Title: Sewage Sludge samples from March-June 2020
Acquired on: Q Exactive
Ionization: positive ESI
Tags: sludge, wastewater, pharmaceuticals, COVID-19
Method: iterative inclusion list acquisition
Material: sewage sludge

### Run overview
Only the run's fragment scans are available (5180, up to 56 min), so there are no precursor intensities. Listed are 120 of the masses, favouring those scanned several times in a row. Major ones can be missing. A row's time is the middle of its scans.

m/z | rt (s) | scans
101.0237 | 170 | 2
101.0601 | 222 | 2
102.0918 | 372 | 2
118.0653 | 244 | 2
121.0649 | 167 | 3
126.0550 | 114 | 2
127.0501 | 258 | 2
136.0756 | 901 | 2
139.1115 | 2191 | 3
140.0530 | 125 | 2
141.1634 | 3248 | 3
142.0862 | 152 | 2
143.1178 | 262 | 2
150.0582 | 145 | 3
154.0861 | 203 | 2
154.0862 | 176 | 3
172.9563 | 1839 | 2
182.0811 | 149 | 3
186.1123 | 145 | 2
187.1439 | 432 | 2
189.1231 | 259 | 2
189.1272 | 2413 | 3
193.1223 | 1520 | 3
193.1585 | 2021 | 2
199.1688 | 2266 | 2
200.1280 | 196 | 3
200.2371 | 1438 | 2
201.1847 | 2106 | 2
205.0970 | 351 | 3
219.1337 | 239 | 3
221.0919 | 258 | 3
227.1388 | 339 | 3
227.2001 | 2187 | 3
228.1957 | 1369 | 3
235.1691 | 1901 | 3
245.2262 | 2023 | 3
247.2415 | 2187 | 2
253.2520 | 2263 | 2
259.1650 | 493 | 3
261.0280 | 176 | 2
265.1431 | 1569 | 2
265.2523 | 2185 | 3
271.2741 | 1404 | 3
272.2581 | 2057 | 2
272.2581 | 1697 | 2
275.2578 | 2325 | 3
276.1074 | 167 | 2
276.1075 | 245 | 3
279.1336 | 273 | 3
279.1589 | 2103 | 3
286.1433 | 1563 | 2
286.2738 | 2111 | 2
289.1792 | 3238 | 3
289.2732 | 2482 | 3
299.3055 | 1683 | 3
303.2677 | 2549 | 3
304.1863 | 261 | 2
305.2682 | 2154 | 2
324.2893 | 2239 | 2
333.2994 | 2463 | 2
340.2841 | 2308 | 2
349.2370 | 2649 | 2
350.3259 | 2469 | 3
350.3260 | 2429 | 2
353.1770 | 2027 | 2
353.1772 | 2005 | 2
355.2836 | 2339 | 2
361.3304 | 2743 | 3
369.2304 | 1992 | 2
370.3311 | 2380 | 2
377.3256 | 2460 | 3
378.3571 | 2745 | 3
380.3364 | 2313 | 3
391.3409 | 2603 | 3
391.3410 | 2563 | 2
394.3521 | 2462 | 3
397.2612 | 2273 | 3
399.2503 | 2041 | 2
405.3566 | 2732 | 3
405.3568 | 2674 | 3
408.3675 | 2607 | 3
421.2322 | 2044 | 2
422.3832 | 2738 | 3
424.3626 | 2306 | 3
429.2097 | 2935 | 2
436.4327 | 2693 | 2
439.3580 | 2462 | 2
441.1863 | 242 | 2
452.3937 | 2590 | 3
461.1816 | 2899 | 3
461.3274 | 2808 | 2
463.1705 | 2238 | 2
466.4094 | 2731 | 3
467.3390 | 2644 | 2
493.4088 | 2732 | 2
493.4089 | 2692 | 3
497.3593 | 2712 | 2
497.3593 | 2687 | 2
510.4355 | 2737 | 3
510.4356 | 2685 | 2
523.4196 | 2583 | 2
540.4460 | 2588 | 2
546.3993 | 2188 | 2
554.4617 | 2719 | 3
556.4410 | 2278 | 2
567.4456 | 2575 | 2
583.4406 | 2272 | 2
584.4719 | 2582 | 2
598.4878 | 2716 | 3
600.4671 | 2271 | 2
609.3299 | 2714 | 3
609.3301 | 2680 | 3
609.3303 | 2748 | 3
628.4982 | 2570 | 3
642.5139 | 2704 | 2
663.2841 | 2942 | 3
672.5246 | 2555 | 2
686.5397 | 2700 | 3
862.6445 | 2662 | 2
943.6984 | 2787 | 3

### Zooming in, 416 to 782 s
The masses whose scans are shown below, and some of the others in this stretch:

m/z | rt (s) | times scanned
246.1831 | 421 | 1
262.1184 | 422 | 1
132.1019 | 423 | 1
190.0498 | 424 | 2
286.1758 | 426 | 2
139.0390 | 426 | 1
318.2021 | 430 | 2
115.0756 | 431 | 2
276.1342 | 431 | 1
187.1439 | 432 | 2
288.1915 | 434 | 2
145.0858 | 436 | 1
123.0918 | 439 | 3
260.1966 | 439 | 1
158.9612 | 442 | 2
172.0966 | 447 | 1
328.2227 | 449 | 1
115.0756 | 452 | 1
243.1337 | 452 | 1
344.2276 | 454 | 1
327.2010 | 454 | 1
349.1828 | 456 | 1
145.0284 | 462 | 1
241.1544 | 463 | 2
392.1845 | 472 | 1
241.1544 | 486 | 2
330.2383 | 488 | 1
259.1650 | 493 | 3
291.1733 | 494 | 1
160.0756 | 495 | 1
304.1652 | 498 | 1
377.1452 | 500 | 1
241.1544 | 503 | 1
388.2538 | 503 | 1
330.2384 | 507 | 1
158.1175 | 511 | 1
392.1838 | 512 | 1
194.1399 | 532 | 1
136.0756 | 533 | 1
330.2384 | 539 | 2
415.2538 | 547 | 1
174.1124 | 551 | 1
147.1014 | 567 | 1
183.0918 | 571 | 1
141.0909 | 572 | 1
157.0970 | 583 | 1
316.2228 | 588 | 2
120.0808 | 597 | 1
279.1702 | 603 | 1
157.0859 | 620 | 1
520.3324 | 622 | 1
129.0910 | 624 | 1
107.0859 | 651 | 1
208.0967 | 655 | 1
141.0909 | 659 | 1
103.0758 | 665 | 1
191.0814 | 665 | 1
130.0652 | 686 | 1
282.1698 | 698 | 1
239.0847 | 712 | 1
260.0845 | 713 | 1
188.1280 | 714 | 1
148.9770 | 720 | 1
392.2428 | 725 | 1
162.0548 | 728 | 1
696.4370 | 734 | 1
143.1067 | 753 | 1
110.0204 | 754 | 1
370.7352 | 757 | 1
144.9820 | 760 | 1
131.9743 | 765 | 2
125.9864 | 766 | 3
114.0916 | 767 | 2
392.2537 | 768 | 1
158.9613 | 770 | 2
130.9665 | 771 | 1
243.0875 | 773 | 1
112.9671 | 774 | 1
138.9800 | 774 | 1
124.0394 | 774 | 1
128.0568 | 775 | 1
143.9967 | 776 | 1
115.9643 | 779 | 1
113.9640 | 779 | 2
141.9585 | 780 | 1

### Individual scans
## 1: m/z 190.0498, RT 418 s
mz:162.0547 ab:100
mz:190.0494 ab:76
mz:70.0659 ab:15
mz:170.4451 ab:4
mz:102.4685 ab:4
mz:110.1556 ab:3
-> C10H8NO3+; most likely C10H7NO3 as [M+H]+. No structure assigned. A better scan would help confirm this. (p = 0.89).
Peak assignments: m/z 190.0494 C10H8NO3+ precursor | m/z 162.0547 C9H8NO2+ loss of CO
Chance of each structure for C10H7NO3 [M+H]+: Kynurenic acid, O=C(O)c1cc(=O)c2ccccc2[nH]1 (0.35) | (8-hydroxyquinolin-2-yl) formate, O=COc1ccc2cccc(O)c2n1 (0.05) | 8-hydroxy-2-quinolinecarboxylic acid, O=C(O)c1ccc2cccc(O)c2n1 (0.03) | none of these (0.57)

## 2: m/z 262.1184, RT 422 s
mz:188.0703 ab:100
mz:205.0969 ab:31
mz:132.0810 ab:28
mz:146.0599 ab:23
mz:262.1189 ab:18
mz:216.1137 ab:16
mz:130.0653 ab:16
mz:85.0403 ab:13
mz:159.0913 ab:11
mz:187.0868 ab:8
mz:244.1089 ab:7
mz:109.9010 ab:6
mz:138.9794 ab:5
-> [M+H]+ of C13H15N3O3; a weak lead is Glycyl-tryptophan, NCC(=O)NC(Cc1c[nH]c2ccccc12)C(=O)O or something close to it. (p = 0.68). Class: Carboxylic acids and derivatives.
Peak assignments: m/z 262.1189 C13H16N3O3+ precursor | m/z 244.1089 C13H14N3O2+ loss of H2O | m/z 216.1137 C12H14N3O+ loss of CH2O2 | m/z 205.0969 C11H13N2O2+ loss of C2H3NO | m/z 188.0703 C11H10NO2+ loss of C2H6N2O | m/z 187.0868 C11H11N2O+ loss of C2H5NO2 | m/z 159.0913 C10H11N2+ | m/z 146.0599 C9H8NO+ | m/z 132.0810 C9H10N+ | m/z 130.0653 C9H8N+ | m/z 85.0403 C3H5N2O+

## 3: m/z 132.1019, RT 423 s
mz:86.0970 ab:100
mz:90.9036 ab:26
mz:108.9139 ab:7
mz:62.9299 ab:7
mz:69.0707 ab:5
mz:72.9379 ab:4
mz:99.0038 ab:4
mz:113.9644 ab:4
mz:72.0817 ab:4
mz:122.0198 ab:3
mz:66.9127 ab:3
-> [M+H]+ of C6H13NO2; a weak lead is Leucine, CC(C)CC(N)C(=O)O or something close to it. (p = 0.56).
Peak assignments: m/z 86.0970 C5H12N+ loss of CH2O2 | m/z 69.0707 C5H9+ loss of CH5NO2

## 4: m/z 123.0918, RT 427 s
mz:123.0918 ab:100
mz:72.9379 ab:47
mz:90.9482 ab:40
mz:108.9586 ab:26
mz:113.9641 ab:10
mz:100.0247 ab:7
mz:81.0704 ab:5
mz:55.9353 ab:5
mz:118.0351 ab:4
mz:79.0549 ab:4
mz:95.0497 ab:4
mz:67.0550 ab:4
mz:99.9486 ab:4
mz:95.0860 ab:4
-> Best ion formula, uncertain: C7H11N2+. This spectrum alone may not be enough to confirm it. Some main peaks are unassigned, so the spectrum may be mixed.

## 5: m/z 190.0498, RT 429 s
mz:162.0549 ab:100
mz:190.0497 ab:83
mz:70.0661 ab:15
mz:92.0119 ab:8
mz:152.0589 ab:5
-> C10H8NO3+; most likely C10H7NO3 as [M+H]+. No structure assigned. (p = 0.89).
Peak assignments: m/z 190.0497 C10H8NO3+ precursor | m/z 162.0549 C9H8NO2+ loss of CO
Chance of each structure for C10H7NO3 [M+H]+: Kynurenic acid, O=C(O)c1cc(=O)c2ccccc2[nH]1 (0.38) | (8-hydroxyquinolin-2-yl) formate, O=COc1ccc2cccc(O)c2n1 (0.08) | 8-hydroxy-2-quinolinecarboxylic acid, O=C(O)c1ccc2cccc(O)c2n1 (0.05) | none of these (0.49)

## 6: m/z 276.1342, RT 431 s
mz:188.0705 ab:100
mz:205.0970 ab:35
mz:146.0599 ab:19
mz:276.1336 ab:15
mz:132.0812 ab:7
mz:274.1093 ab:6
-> Likely Alanyl-tryptophan, CC(N)C(=O)NC(Cc1c[nH]c2ccccc12)C(=O)O or a close isomer (C14H17N3O3, [M+H]+). (p = 0.74).
Peak assignments: m/z 276.1336 C14H18N3O3+ precursor | m/z 205.0970 C11H13N2O2+ loss of C3H5NO | m/z 188.0705 C11H10NO2+ loss of C3H8N2O | m/z 146.0599 C9H8NO+ | m/z 132.0812 C9H10N+

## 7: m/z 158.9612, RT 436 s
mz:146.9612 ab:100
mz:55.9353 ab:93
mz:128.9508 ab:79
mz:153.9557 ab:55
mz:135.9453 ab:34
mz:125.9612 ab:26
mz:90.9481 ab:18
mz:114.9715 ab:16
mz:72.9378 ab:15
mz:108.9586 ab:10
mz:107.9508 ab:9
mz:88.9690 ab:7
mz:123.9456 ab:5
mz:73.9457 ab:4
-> Reads as inorganic or metal-containing ion. (p = 0.80)

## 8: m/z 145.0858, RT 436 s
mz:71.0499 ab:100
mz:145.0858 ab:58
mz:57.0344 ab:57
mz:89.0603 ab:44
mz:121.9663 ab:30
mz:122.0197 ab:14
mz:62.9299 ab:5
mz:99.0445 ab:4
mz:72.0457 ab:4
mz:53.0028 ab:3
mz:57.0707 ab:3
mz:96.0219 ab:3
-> Composition C7H13O3+; not identified further. (p = 1.00).
Peak assignments: m/z 145.0858 C7H13O3+ precursor | m/z 99.0445 C5H7O2+ loss of C2H6O | m/z 89.0603 C4H9O2+ loss of C3H4O | m/z 71.0499 C4H7O+ loss of C3H6O2 | m/z 57.0344 C3H5O+ loss of C4H8O2
Chance of each structure: 1-butyrylglycerol, CCCC(=O)OCC(O)CO as [M+H-H2O]+ (0.21) | 3-oxopropyl butanoate, CCCC(=O)OCCC=O as [M+H]+ (0.03) | none of these (0.76)

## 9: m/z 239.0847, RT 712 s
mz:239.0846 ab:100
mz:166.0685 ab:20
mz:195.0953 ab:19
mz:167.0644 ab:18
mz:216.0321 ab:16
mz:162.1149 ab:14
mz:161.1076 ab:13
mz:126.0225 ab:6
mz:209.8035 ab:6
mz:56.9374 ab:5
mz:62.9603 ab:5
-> Composition C11H15N2O2S+; not identified further. (p = 0.96).
Peak assignments: m/z 239.0846 C11H15N2O2S+ precursor | m/z 195.0953 C10H15N2S+ loss of CO2 | m/z 167.0644 C8H11N2S+ loss of C3H4O2 | m/z 166.0685 C9H12NS+ loss of C2H3NO2 | m/z 162.1149 C10H14N2+• | m/z 161.1076 C10H13N2+ loss of CH2O2S

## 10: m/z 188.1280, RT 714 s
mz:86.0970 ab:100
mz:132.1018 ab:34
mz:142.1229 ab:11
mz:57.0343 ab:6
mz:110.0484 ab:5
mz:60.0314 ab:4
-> C9H18NO3+; most likely C9H17NO3 as [M+H]+. No structure assigned. (p = 0.98). Class: Carboxylic acids and derivatives.
Peak assignments: m/z 142.1229 C8H16NO+ loss of CH2O2 | m/z 132.1018 C6H14NO2+ loss of C3H4O | m/z 86.0970 C5H12N+ | m/z 57.0343 C3H5O+
Chance of each structure for C9H17NO3 [M+H]+: 4-methyl-2-(propanoylamino)pentanoic acid, CCC(=O)NC(CC(C)C)C(=O)O (0.22) | none of these (0.78)

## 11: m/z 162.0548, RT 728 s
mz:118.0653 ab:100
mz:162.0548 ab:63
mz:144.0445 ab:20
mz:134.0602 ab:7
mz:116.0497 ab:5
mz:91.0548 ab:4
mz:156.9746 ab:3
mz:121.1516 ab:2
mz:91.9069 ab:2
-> Level 2: Indole-3-carboxylic acid | C9H7NO2 | [M+H]+ | c1(C(=O)O)c[nH]c2ccccc12.
Peak assignments: m/z 162.0548 C9H8NO2+ precursor | m/z 144.0445 C9H6NO+ loss of H2O | m/z 134.0602 C8H8NO+ loss of CO | m/z 118.0653 C8H8N+ loss of CO2 | m/z 116.0497 C8H6N+ loss of CH2O2 | m/z 91.0548 C7H7+ loss of C2HNO2

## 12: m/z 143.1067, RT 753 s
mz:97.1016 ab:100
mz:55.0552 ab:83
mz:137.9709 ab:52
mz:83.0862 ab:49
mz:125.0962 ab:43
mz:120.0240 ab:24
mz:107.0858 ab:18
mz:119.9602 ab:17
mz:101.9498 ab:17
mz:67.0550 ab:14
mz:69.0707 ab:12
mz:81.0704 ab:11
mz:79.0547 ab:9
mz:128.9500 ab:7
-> [M+H]+ of C8H14O2; best candidate, uncertain: gamma-Octanolactone, CCCCC1CCC(=O)O1. (p = 0.50). Class: Lactones.
Peak assignments: m/z 125.0962 C8H13O+ loss of H2O | m/z 107.0858 C8H11+ loss of 2 H2O | m/z 97.1016 C7H13+ loss of CH2O2 | m/z 83.0862 C6H11+ loss of C2H4O2 | m/z 81.0704 C6H9+ loss of C2H6O2 | m/z 79.0547 C6H7+ | m/z 69.0707 C5H9+ loss of C3H6O2 | m/z 67.0550 C5H7+ loss of C3H8O2 | m/z 55.0552 C4H7+ loss of C4H8O2
Chance of each structure for C8H14O2 [M+H]+: gamma-Octanolactone, CCCCC1CCC(=O)O1 (0.50) | CCCC1CCCC(=O)O1 (0.17) | none of these (0.33)

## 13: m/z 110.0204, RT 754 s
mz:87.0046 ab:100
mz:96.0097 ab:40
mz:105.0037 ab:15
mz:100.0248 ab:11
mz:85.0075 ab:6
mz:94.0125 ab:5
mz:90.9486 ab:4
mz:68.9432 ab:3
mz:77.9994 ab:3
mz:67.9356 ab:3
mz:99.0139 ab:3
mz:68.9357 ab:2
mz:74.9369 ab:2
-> Reads as inorganic or metal-containing ion. (p = 0.92)

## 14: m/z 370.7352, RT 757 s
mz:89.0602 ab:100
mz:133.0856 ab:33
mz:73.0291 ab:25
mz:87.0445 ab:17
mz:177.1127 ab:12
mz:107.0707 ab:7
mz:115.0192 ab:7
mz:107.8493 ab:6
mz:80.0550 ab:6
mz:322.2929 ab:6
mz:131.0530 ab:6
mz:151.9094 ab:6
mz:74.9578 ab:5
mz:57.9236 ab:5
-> Low-mass fragments fit 107.0707 C4H11O3+, 89.0602 C4H9O2+, 87.0445 C4H7O2+, 73.0291 C3H5O2+. Often a marker: 89.0602 (polyethylene glycol unit); isomers are possible.

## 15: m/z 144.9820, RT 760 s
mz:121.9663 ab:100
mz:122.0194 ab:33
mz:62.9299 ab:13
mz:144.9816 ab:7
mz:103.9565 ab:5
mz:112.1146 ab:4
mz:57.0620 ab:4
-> Reads as inorganic or metal-containing ion. (p = 0.80)

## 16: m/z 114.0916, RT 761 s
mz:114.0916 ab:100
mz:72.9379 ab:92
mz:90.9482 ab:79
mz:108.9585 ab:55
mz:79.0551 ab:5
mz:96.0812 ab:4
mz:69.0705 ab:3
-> Best ion formula, uncertain: C6H12NO+. Some main peaks are unassigned, so the spectrum may be mixed.

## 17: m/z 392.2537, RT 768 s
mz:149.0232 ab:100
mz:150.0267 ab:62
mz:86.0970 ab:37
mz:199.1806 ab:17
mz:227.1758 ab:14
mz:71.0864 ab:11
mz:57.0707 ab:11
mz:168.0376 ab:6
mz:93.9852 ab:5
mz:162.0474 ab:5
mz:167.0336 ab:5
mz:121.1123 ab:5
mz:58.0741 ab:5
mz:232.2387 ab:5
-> [M+H]+ of C21H33N3O4; a weak lead is Leu-Leu-Phe, CC(C)CC(N)C(=O)NC(CC(C)C)C(=O)NC(Cc1ccccc1)C(=O)O or something close to it. (p = 0.52). Class: Polypeptides.
Peak assignments: m/z 227.1758 C12H23N2O2+ | m/z 199.1806 C11H23N2O+ | m/z 167.0336 C8H7O4+ | m/z 149.0232 C8H5O3+ | m/z 86.0970 C5H12N+ | m/z 71.0864 C5H11+ | m/z 57.0707 C4H9+
Chance of each structure for C21H33N3O4 [M+H]+: Leu-Leu-Phe, CC(C)CC(N)C(=O)NC(CC(C)C)C(=O)NC(Cc1ccccc1)C(=O)O (0.18) | Leu-Ile-Phe, CCC(C)C(NC(=O)C(N)CC(C)C)C(=O)NC(Cc1ccccc1)C(=O)O (0.10) | Ile-Leu-Phe, CCC(C)C(N)C(=O)NC(CC(C)C)C(=O)NC(Cc1ccccc1)C(=O)O (0.06) | Ile-Ile-Phe, CCC(C)C(N)C(=O)NC(C(=O)NC(Cc1ccccc1)C(=O)O)C(C)CC (0.06) | none of these (0.60)

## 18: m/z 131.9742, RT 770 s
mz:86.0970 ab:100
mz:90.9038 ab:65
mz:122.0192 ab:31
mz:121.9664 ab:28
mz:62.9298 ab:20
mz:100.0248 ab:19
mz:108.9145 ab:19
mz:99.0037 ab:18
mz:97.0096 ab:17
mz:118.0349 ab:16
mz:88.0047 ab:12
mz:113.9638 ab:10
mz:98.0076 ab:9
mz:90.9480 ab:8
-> Precursor loses H2O to 113.9638.

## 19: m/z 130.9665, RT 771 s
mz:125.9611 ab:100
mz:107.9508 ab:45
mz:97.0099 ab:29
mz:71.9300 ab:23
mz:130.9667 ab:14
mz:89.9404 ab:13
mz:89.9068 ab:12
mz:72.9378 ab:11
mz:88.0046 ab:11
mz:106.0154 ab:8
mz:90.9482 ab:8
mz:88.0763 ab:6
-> Reads as inorganic or metal-containing ion. (p = 0.80)

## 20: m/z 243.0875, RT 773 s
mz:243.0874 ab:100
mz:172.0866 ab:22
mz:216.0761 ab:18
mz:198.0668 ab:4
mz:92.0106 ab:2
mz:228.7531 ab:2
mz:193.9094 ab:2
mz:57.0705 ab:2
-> [M+H]+ of C12H10N4O2; best candidate, uncertain: lumichrome, Cc1cc2nc3[nH]c(=O)[nH]c(=O)c3nc2cc1C. (p = 0.52). Class: Pteridines and derivatives. A better scan would help confirm this.
Peak assignments: m/z 243.0874 C12H11N4O2+ precursor | m/z 198.0668 C11H8N3O+ loss of CH3NO | m/z 172.0866 C10H10N3+ loss of C2HNO2
Chance of each structure for C12H10N4O2 [M+H]+: lumichrome, Cc1cc2nc3[nH]c(=O)[nH]c(=O)c3nc2cc1C (0.52) | Cc1cc(C)c2nc3c(=O)[nH][nH]c(=O)c3nc2c1 (0.10) | 8,9-dimethyl-1H-pyrimido[5,4-c]cinnoline-2,4-dione, Cc1cc2nnc3c(=O)[nH]c(=O)[nH]c3c2cc1C (0.03) | none of these (0.35)

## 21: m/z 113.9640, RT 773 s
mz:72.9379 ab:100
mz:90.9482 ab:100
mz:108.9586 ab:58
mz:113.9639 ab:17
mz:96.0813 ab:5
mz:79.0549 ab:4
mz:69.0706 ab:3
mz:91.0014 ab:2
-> Probably not a sample metabolite as such: iron adduct ion, FeC2H4NO+. (p = 0.97)

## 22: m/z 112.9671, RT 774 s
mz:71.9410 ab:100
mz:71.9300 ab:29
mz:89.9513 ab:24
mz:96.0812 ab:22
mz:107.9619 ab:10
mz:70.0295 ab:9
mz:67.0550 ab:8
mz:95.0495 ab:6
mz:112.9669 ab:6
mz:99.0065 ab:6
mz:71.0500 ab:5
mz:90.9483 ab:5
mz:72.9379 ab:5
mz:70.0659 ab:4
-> Reads as inorganic or metal-containing ion. A better scan would help confirm this. (p = 0.78)

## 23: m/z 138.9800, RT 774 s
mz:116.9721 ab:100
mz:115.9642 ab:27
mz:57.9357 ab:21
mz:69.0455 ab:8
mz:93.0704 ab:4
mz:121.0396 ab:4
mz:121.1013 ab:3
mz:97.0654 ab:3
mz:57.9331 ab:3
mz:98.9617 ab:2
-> Reads as inorganic or metal-containing ion. (p = 0.80)

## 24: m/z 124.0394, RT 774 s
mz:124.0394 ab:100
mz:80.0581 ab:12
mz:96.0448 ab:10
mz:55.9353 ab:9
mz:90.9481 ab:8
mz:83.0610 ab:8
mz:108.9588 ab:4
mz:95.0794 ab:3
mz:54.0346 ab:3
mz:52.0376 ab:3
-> C6H6NO2+; most likely C6H5NO2 as [M+H]+. No structure assigned.

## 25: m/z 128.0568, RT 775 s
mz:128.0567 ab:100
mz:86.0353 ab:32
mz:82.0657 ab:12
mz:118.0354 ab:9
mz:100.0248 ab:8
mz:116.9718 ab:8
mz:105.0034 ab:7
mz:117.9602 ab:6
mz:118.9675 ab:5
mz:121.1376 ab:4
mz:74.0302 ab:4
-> [M+H]+ of C3H5N5O; a weak lead is Ammeline, Nc1nc(N)nc(O)n1 or something close to it.

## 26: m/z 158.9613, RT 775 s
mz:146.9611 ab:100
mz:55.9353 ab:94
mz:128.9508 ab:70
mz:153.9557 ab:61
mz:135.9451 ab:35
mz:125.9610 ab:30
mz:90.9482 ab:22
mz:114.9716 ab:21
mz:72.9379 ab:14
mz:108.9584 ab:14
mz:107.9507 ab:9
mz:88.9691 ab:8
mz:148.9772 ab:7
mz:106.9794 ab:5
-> Reads as inorganic or metal-containing ion. (p = 0.80)

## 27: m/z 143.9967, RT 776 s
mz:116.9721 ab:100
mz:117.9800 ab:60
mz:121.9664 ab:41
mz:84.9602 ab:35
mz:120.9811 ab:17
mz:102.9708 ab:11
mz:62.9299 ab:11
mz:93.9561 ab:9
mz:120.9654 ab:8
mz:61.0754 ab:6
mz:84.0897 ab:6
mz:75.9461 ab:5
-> Reads as inorganic or metal-containing ion. (p = 0.80)

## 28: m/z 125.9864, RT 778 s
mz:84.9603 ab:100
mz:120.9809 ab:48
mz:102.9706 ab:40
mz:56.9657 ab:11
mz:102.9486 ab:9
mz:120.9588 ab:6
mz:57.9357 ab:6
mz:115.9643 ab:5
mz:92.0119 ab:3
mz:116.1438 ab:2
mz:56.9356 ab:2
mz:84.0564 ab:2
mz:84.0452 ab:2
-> Reads as inorganic or metal-containing ion. (p = 0.80)

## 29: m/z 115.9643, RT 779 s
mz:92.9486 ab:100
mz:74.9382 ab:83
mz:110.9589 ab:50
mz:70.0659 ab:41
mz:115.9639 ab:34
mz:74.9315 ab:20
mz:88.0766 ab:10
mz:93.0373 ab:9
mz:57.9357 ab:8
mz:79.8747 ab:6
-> Reads as inorganic or metal-containing ion. (p = 0.80)

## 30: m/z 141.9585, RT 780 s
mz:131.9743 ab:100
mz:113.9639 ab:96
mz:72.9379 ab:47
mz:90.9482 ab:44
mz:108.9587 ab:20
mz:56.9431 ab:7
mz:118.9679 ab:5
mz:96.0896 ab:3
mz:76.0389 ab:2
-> Reads as inorganic or metal-containing ion. (p = 0.80)

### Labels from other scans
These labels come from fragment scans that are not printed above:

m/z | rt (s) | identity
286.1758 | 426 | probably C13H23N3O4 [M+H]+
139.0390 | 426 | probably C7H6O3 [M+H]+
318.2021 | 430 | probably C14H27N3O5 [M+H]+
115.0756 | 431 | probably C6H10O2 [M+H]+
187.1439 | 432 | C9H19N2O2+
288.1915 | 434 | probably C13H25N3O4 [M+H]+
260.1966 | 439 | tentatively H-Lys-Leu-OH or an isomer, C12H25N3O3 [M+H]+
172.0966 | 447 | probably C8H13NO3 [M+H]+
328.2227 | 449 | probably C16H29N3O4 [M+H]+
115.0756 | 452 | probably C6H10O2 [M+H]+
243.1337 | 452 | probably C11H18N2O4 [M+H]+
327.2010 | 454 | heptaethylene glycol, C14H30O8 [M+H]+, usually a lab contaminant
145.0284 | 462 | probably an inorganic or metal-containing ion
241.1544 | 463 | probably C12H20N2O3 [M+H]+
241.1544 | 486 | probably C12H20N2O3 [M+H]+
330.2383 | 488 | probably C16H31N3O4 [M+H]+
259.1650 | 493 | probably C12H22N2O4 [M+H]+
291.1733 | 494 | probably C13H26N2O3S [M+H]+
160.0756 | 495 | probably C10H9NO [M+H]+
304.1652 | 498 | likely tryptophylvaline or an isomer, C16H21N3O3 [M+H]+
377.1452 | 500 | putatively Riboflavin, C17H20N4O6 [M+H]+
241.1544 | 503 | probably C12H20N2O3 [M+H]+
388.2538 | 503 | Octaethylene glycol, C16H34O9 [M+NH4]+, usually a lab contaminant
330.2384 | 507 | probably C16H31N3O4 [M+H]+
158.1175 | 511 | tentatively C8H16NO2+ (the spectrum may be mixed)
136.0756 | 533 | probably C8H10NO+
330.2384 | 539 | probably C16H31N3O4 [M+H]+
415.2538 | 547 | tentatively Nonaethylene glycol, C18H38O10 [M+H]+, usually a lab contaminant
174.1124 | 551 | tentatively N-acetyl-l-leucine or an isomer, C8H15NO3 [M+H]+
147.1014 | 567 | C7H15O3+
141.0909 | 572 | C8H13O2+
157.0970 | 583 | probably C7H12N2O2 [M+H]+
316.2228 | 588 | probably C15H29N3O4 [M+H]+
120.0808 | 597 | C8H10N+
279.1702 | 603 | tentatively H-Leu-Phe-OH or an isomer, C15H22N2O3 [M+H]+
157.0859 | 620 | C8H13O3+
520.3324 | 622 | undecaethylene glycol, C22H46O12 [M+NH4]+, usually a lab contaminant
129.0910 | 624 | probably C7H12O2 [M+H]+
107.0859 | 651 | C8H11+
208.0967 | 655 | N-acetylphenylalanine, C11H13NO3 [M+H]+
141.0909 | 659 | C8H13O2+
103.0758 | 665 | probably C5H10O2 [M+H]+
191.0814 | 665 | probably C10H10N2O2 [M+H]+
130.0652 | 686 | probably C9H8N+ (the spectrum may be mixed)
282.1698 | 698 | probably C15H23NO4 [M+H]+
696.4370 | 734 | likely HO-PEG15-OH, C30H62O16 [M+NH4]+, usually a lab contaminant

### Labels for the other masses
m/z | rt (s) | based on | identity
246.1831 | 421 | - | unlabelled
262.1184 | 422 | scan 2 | tentatively Glycyl-tryptophan or an isomer, C13H15N3O3 [M+H]+
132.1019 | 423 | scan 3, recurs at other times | tentatively Leucine or an isomer, C6H13NO2 [M+H]+ (perhaps background, or a peak's tail)
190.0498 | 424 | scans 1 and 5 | probably C10H7NO3 [M+H]+
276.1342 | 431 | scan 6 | likely Alanyl-tryptophan or an isomer, C14H17N3O3 [M+H]+
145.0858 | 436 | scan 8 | C7H13O3+
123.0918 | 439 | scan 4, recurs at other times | tentatively C7H11N2+ (the spectrum may be mixed) (perhaps background, or a peak's tail)
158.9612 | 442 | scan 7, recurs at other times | probably an inorganic or metal-containing ion (perhaps background, or a peak's tail)
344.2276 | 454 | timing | probably [M+NH4]+ of the molecule that gives 327.2010 (heptaethylene glycol), usually a lab contaminant
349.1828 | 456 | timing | probably [M+Na]+ of the molecule that gives 327.2010 (heptaethylene glycol), usually a lab contaminant
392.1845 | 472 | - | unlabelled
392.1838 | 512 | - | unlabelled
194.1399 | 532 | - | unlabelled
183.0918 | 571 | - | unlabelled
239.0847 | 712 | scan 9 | C11H15N2O2S+
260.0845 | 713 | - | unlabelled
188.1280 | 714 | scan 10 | probably C9H17NO3 [M+H]+
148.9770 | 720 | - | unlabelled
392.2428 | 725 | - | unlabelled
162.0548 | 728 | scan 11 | putatively Indole-3-carboxylic acid, C9H7NO2 [M+H]+
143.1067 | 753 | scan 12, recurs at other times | tentatively gamma-Octanolactone, C8H14O2 [M+H]+ (perhaps background, or a peak's tail)
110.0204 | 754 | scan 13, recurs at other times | probably an inorganic or metal-containing ion (perhaps background, or a peak's tail)
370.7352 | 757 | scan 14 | unlabelled
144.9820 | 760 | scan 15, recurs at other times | probably an inorganic or metal-containing ion (perhaps background, or a peak's tail)
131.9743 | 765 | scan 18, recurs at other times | unlabelled (perhaps background, or a peak's tail)
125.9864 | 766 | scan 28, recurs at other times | probably an inorganic or metal-containing ion (perhaps background, or a peak's tail)
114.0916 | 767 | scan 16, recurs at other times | tentatively C6H12NO+ (the spectrum may be mixed) (perhaps background, or a peak's tail)
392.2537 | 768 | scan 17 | tentatively Leu-Leu-Phe or an isomer, C21H33N3O4 [M+H]+
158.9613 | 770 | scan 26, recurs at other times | probably an inorganic or metal-containing ion (perhaps background, or a peak's tail)
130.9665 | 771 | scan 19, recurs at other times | probably an inorganic or metal-containing ion (perhaps background, or a peak's tail)
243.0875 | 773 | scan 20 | tentatively lumichrome, C12H10N4O2 [M+H]+
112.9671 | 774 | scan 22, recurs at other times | probably an inorganic or metal-containing ion (perhaps background, or a peak's tail)
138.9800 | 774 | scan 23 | probably an inorganic or metal-containing ion
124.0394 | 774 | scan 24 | probably C6H5NO2 [M+H]+
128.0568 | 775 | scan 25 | tentatively Ammeline or an isomer, C3H5N5O [M+H]+
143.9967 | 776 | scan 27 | probably an inorganic or metal-containing ion
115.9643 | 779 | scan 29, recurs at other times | probably an inorganic or metal-containing ion (perhaps background, or a peak's tail)
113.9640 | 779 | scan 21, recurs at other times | probably an iron adduct ion (perhaps background, or a peak's tail)
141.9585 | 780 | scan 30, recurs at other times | probably an inorganic or metal-containing ion (perhaps background, or a peak's tail)

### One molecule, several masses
- At 454 s, 3 masses probably come from one molecule, heptaethylene glycol (C14H30O8), usually a lab contaminant: 327.2010 [M+H]+, 349.1828 [M+Na]+ and 344.2276 [M+NH4]+.